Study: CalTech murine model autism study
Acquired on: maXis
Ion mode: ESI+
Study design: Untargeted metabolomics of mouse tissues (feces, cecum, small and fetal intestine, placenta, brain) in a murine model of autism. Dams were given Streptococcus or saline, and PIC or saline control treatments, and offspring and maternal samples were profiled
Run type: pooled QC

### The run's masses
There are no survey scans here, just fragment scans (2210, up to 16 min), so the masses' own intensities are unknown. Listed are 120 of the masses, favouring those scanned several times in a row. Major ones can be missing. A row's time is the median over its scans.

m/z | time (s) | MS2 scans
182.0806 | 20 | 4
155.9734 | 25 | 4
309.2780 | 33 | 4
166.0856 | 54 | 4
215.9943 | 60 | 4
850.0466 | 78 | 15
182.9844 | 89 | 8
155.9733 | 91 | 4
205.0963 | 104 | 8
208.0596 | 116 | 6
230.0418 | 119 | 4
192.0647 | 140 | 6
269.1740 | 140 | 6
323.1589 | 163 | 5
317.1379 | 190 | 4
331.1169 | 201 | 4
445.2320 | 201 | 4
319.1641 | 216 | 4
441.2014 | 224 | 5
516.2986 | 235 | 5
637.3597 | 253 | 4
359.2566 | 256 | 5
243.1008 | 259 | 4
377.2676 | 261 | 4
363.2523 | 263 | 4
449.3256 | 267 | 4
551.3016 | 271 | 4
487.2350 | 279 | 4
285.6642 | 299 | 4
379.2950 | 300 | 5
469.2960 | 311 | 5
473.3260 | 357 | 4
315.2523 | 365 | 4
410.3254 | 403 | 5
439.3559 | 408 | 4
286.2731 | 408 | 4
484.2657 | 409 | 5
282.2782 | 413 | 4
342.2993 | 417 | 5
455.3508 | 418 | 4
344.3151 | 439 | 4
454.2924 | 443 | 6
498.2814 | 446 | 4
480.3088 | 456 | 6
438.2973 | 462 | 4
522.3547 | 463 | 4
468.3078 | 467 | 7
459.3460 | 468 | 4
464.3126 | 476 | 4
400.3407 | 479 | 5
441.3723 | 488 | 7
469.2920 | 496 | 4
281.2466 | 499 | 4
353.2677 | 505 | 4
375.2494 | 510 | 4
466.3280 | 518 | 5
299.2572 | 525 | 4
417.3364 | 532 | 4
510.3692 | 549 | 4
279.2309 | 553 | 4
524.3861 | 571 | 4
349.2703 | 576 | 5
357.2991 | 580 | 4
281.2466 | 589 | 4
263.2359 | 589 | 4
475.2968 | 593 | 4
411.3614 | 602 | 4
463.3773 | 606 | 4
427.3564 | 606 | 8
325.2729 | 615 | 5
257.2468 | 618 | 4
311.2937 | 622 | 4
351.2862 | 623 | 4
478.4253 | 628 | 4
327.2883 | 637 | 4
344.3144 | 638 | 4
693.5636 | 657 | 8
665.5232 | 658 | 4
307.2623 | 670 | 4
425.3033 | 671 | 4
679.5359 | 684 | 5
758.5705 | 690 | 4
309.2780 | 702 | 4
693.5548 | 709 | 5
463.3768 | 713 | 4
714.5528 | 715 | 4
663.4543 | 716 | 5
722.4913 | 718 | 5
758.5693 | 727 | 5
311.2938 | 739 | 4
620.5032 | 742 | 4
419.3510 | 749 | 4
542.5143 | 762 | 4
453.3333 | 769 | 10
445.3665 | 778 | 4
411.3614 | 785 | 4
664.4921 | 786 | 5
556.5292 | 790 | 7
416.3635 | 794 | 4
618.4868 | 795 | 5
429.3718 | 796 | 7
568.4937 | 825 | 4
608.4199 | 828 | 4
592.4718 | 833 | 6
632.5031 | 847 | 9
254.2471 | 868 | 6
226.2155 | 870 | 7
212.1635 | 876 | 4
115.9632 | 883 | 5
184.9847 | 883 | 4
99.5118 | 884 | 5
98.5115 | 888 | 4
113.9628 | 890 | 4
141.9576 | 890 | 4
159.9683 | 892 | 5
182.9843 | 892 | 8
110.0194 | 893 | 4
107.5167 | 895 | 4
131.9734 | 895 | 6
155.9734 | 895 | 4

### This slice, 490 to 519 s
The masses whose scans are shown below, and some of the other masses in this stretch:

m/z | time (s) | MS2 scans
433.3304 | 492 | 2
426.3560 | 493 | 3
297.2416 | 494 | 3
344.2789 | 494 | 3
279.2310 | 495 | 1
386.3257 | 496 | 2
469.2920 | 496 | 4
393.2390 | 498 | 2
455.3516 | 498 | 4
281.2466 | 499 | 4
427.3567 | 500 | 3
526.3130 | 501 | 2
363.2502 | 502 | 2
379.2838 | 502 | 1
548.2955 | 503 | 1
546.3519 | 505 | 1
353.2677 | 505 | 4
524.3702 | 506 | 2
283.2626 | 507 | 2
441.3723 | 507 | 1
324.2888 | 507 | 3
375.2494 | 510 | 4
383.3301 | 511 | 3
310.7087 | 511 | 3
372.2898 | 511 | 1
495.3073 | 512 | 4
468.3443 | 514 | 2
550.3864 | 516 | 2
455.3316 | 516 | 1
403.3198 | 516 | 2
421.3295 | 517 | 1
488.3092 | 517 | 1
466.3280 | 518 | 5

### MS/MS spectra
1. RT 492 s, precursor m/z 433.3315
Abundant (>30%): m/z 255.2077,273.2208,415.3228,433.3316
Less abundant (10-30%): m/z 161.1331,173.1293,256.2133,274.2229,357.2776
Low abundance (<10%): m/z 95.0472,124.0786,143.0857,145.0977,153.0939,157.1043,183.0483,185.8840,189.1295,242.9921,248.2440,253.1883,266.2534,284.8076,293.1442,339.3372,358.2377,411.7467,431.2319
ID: Ion formula C27H45O4+; adduct and structure open. A better scan would help confirm this.

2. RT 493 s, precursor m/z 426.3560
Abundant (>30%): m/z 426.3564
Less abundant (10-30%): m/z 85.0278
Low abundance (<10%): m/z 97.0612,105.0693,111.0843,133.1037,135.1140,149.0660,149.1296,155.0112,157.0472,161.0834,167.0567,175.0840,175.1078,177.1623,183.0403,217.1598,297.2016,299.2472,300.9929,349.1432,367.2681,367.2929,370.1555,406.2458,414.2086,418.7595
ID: Best ion formula, uncertain: C25H48NO4+. A better scan would help confirm this.

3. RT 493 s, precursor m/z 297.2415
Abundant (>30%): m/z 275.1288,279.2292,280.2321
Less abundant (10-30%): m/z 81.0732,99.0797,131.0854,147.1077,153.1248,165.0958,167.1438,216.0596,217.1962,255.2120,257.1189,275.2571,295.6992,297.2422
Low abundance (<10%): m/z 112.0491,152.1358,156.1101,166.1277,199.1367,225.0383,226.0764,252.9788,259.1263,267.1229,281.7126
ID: Tentatively the lipid FA 18:2;O (C18H32O3, [M+H]+).

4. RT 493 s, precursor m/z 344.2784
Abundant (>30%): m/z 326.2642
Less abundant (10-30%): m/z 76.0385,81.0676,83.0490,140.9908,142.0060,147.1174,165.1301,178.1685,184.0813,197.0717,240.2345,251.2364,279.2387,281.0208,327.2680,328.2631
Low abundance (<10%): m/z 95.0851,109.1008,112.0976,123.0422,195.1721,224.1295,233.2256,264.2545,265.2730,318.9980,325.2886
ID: Ion formula C19H38NO4+; adduct and structure open.

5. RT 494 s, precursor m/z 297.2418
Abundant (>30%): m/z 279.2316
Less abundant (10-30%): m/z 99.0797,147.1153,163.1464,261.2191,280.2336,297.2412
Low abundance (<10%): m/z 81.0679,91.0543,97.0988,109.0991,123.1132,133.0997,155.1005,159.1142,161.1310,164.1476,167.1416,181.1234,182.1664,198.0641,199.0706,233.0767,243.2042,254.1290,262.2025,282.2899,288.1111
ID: Ion formula C18H33O3+; adduct and structure open. A better scan would help confirm this.
Peaks: 91.0543: C7H7+; 99.0797: C6H11O+; 147.1153: C11H15+; 261.2191: C18H29O+ loss of 2 H2O; 279.2316: C18H31O2+ loss of H2O; 297.2412: C18H33O3+ precursor

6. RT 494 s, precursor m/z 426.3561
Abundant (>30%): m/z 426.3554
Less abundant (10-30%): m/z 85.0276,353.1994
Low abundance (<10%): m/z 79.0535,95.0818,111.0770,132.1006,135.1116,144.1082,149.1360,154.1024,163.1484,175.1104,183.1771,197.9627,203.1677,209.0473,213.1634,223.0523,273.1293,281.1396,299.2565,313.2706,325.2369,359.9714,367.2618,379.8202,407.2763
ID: Ion formula C25H48NO4+; adduct and structure open. A better scan would help confirm this.

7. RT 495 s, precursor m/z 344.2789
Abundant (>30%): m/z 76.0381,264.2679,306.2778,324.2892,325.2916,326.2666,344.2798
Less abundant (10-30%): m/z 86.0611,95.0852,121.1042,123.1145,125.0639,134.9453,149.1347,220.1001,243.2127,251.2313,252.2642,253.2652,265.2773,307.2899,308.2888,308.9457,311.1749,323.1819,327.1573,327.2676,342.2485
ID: Ion formula C19H38NO4+; adduct and structure open. Much of the strong signal is not assigned to this ion.

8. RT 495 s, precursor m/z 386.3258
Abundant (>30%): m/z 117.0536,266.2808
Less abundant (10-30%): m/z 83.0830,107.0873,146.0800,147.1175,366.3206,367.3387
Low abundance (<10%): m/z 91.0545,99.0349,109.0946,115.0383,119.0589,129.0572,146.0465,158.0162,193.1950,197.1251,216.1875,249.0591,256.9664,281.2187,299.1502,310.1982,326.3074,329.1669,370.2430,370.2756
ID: Low-mass fragments fit 146.0800 C6H12NO3+, 117.0536 C5H9O3+, 115.0383 C5H7O3+, 91.0545 C7H7+.

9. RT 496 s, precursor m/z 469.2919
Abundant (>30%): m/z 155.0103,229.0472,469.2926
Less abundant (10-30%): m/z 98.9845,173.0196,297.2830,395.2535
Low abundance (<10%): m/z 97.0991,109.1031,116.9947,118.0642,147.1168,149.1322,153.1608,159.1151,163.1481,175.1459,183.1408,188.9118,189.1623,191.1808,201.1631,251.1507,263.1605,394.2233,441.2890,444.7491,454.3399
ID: Probably LPG O-16:1, C22H45O8P, as [M+H]+.
Peaks: 98.9845: H4O4P+; 155.0103: C3H8O5P+; 173.0196: C3H10O6P+; 201.1631: C15H21+; 229.0472: C6H14O7P+; 395.2535: C19H40O6P+ loss of C3H6O2; 469.2926: C22H46O8P+ precursor

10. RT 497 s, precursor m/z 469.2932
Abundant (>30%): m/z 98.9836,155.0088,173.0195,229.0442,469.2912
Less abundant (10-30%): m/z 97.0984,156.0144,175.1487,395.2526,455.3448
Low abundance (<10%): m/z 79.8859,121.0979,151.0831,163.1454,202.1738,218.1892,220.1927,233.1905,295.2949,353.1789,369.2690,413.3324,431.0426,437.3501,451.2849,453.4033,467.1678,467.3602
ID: Probably LPG O-16:1, C22H45O8P, as [M+H]+. A better scan would help confirm this.
Peaks: 98.9836: H4O4P+; 155.0088: C3H8O5P+; 173.0195: C3H10O6P+; 395.2526: C19H40O6P+ loss of C3H6O2; 469.2912: C22H46O8P+ precursor

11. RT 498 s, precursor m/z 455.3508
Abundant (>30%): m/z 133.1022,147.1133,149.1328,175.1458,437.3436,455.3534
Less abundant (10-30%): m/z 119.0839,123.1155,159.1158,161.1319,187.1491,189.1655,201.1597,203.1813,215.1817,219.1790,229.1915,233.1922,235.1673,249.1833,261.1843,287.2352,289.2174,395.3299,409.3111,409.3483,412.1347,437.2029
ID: Precursor loses C2H4O2 to 395.3299. Low-mass fragments fit 161.1319 C12H17+, 159.1158 C12H15+, 123.1155 C9H15+.

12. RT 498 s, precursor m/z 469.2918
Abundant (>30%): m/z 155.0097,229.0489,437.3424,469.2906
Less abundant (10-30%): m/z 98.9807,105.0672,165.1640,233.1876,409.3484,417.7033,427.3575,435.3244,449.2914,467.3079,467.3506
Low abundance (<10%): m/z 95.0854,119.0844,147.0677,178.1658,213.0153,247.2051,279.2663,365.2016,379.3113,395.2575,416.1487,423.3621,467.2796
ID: Ion formula C22H46O8P+; adduct and structure open. A better scan would help confirm this.

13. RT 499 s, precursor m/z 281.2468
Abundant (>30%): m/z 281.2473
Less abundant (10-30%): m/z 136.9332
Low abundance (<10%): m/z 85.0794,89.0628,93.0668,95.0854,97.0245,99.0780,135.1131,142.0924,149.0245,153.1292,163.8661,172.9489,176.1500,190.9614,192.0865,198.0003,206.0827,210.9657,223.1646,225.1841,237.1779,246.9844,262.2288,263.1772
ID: Best ion formula, uncertain: C18H33O2+. A better scan would help confirm this.

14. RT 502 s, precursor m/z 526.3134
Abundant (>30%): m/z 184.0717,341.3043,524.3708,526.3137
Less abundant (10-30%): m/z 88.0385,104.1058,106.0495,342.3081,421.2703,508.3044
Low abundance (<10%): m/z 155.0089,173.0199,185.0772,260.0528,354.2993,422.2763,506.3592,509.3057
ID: [M+H]+ of LPS 18:0, C24H48NO9P.
Peaks: 88.0385: C3H6NO2+; 104.1058: C5H14NO+; 106.0495: C3H8NO3+; 155.0089: C3H8O5P+; 173.0199: C3H10O6P+; 184.0717: C5H15NO4P+; 260.0528: C6H15NO8P+; 341.3043: C21H41O3+; 354.2993: C21H40NO3+; 421.2703: C21H42O6P+; 526.3137: C24H49NO9P+ precursor

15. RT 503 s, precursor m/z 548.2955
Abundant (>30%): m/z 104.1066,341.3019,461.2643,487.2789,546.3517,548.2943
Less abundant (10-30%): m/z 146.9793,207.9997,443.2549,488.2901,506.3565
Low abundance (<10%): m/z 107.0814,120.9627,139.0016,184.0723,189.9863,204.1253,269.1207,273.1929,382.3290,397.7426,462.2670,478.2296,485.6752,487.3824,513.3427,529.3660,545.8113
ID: Comes out with scan 14, and together they fit one molecule, C24H48NO9P, as [M+H]+ there and [M+Na]+ here. Probably LPS 18:0, C24H48NO9P, as [M+Na]+.
Peaks: 104.1066: C5H14NO+; 146.9793: C3HNO6+•; 189.9863: C3H6NNaO5P+; 341.3019: C21H41O3+; 443.2549: C23H40O6P+; 461.2643: C23H42O7P+; 487.2789: C23H45NaO7P+ loss of CH3NO2; 548.2943: C24H48NNaO9P+ precursor

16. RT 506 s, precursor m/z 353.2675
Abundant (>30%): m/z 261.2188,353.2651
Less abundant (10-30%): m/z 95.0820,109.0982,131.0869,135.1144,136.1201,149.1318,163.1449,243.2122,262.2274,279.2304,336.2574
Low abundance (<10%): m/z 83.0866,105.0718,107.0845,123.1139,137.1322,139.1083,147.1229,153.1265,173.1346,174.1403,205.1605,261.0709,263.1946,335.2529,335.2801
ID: Ion formula C21H37O4+; adduct and structure open.
Peaks: 107.0845: C8H11+; 137.1322: C10H17+; 149.1318: C11H17+; 153.1265: C10H17O+; 261.2188: C18H29O+ loss of C3H8O3; 262.2274: C18H30O+•; 279.2304: C18H31O2+ loss of C3H6O2; 353.2651: C21H37O4+ precursor

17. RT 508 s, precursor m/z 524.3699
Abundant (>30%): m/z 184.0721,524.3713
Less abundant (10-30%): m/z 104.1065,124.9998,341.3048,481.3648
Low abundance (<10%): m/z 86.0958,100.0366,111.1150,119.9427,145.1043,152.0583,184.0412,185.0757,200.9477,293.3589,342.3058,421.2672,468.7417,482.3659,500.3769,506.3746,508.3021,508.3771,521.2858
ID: Lipid: LPC 18:0 (C26H54NO7P, [M+H]+).
Peaks: 86.0958: C5H12N+; 104.1065: C5H14NO+; 124.9998: C2H6O4P+; 184.0721: C5H15NO4P+; 341.3048: C21H41O3+; 481.3648: C25H54O6P+ loss of HNCO; 524.3713: C26H55NO7P+ precursor

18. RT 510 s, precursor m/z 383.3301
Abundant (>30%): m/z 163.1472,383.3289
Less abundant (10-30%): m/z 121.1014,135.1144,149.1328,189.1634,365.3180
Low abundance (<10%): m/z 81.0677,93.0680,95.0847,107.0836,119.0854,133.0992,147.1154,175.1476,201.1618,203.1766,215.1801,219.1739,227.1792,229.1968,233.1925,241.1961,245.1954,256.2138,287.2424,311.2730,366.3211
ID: Ion formula C27H43O+; adduct and structure open.
Peaks: 95.0847: C7H11+; 119.0854: C9H11+; 121.1014: C9H13+; 147.1154: C11H15+; 149.1328: C11H17+; 163.1472: C12H19+; 175.1476: C13H19+; 189.1634: C14H21+; 201.1618: C15H21+; 219.1739: C15H23O+; 227.1792: C17H23+; 311.2730: C23H35+ loss of C4H8O; 365.3180: C27H41+ loss of H2O; 383.3289: C27H43O+ precursor

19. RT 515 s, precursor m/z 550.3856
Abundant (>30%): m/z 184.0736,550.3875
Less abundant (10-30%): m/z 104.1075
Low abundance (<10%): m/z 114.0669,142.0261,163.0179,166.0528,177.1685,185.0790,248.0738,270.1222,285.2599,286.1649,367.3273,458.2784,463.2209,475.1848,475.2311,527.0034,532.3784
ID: Level 3: LPC 20:1 | C28H56NO7P | [M+H]+. The chain is known only by its carbons and double bonds.
Peaks: 142.0261: C2H9NO4P+; 550.3875: C28H57NO7P+ precursor

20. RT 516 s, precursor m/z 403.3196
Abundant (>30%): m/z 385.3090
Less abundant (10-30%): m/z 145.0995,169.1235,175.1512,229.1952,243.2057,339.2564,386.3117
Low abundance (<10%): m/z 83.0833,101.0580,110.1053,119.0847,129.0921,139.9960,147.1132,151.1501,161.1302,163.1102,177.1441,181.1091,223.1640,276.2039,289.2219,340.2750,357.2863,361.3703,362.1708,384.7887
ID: Ion formula C26H43O3+; adduct and structure open.
Peaks: 119.0847: C9H11+; 145.0995: C11H13+; 163.1102: C11H15O+; 229.1952: C17H25+; 385.3090: C26H41O2+ loss of H2O

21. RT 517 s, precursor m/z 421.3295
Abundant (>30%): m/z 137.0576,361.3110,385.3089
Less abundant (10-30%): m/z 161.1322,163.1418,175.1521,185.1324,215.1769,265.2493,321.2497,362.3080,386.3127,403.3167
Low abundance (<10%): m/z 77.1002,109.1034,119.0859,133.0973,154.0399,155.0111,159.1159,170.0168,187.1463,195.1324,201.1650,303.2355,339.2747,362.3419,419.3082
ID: Ion formula C26H45O4+; adduct and structure open.

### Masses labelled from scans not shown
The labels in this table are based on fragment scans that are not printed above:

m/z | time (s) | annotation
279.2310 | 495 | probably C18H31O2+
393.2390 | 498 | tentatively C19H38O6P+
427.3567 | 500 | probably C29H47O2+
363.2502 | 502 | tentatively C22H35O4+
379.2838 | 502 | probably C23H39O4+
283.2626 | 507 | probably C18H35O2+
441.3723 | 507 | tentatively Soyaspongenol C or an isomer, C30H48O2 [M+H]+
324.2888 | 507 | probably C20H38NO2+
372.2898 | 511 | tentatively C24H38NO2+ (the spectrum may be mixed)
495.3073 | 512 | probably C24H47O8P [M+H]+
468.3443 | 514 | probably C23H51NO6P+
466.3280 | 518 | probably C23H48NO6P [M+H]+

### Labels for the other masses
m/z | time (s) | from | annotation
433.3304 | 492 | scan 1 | probably C27H45O4+
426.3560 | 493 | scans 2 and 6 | tentatively C25H48NO4+
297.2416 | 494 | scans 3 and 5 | tentatively FA 18:2;O, C18H32O3 [M+H]+
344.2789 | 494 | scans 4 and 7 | probably C19H38NO4+
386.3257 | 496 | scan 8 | unknown
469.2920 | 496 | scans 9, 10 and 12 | likely LPG O-16:1, C22H45O8P [M+H]+
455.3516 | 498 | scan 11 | unknown
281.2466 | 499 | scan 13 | tentatively C18H33O2+
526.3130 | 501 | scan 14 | LPS 18:0, C24H48NO9P [M+H]+
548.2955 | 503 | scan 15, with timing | probably [M+Na]+ of the molecule that gives 526.3130 (LPS 18:0)
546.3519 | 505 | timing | probably [M+Na]+ of the molecule that gives 524.3702 (LPC 18:0)
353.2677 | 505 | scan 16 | C21H37O4+
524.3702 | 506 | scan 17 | LPC 18:0, C26H54NO7P [M+H]+
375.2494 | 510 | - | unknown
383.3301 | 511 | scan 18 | C27H43O+
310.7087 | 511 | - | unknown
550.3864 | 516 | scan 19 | LPC 20:1, C28H56NO7P [M+H]+
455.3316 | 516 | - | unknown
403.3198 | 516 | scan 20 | C26H43O3+
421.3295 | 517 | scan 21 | probably C26H45O4+
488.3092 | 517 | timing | probably [M+Na]+ of the molecule that gives 466.3280 (C23H48NO6P)

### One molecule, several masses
- At 501 s, 2 masses probably come from one molecule, LPS 18:0 (C24H48NO9P): 526.3130 [M+H]+ and 548.2955 [M+Na]+.
- At 506 s, 2 masses probably come from one molecule, LPC 18:0 (C26H54NO7P): 524.3702 [M+H]+ and 546.3519 [M+Na]+.
- At 518 s, 2 masses probably come from one molecule, C23H48NO6P: 466.3280 [M+H]+ and 488.3092 [M+Na]+.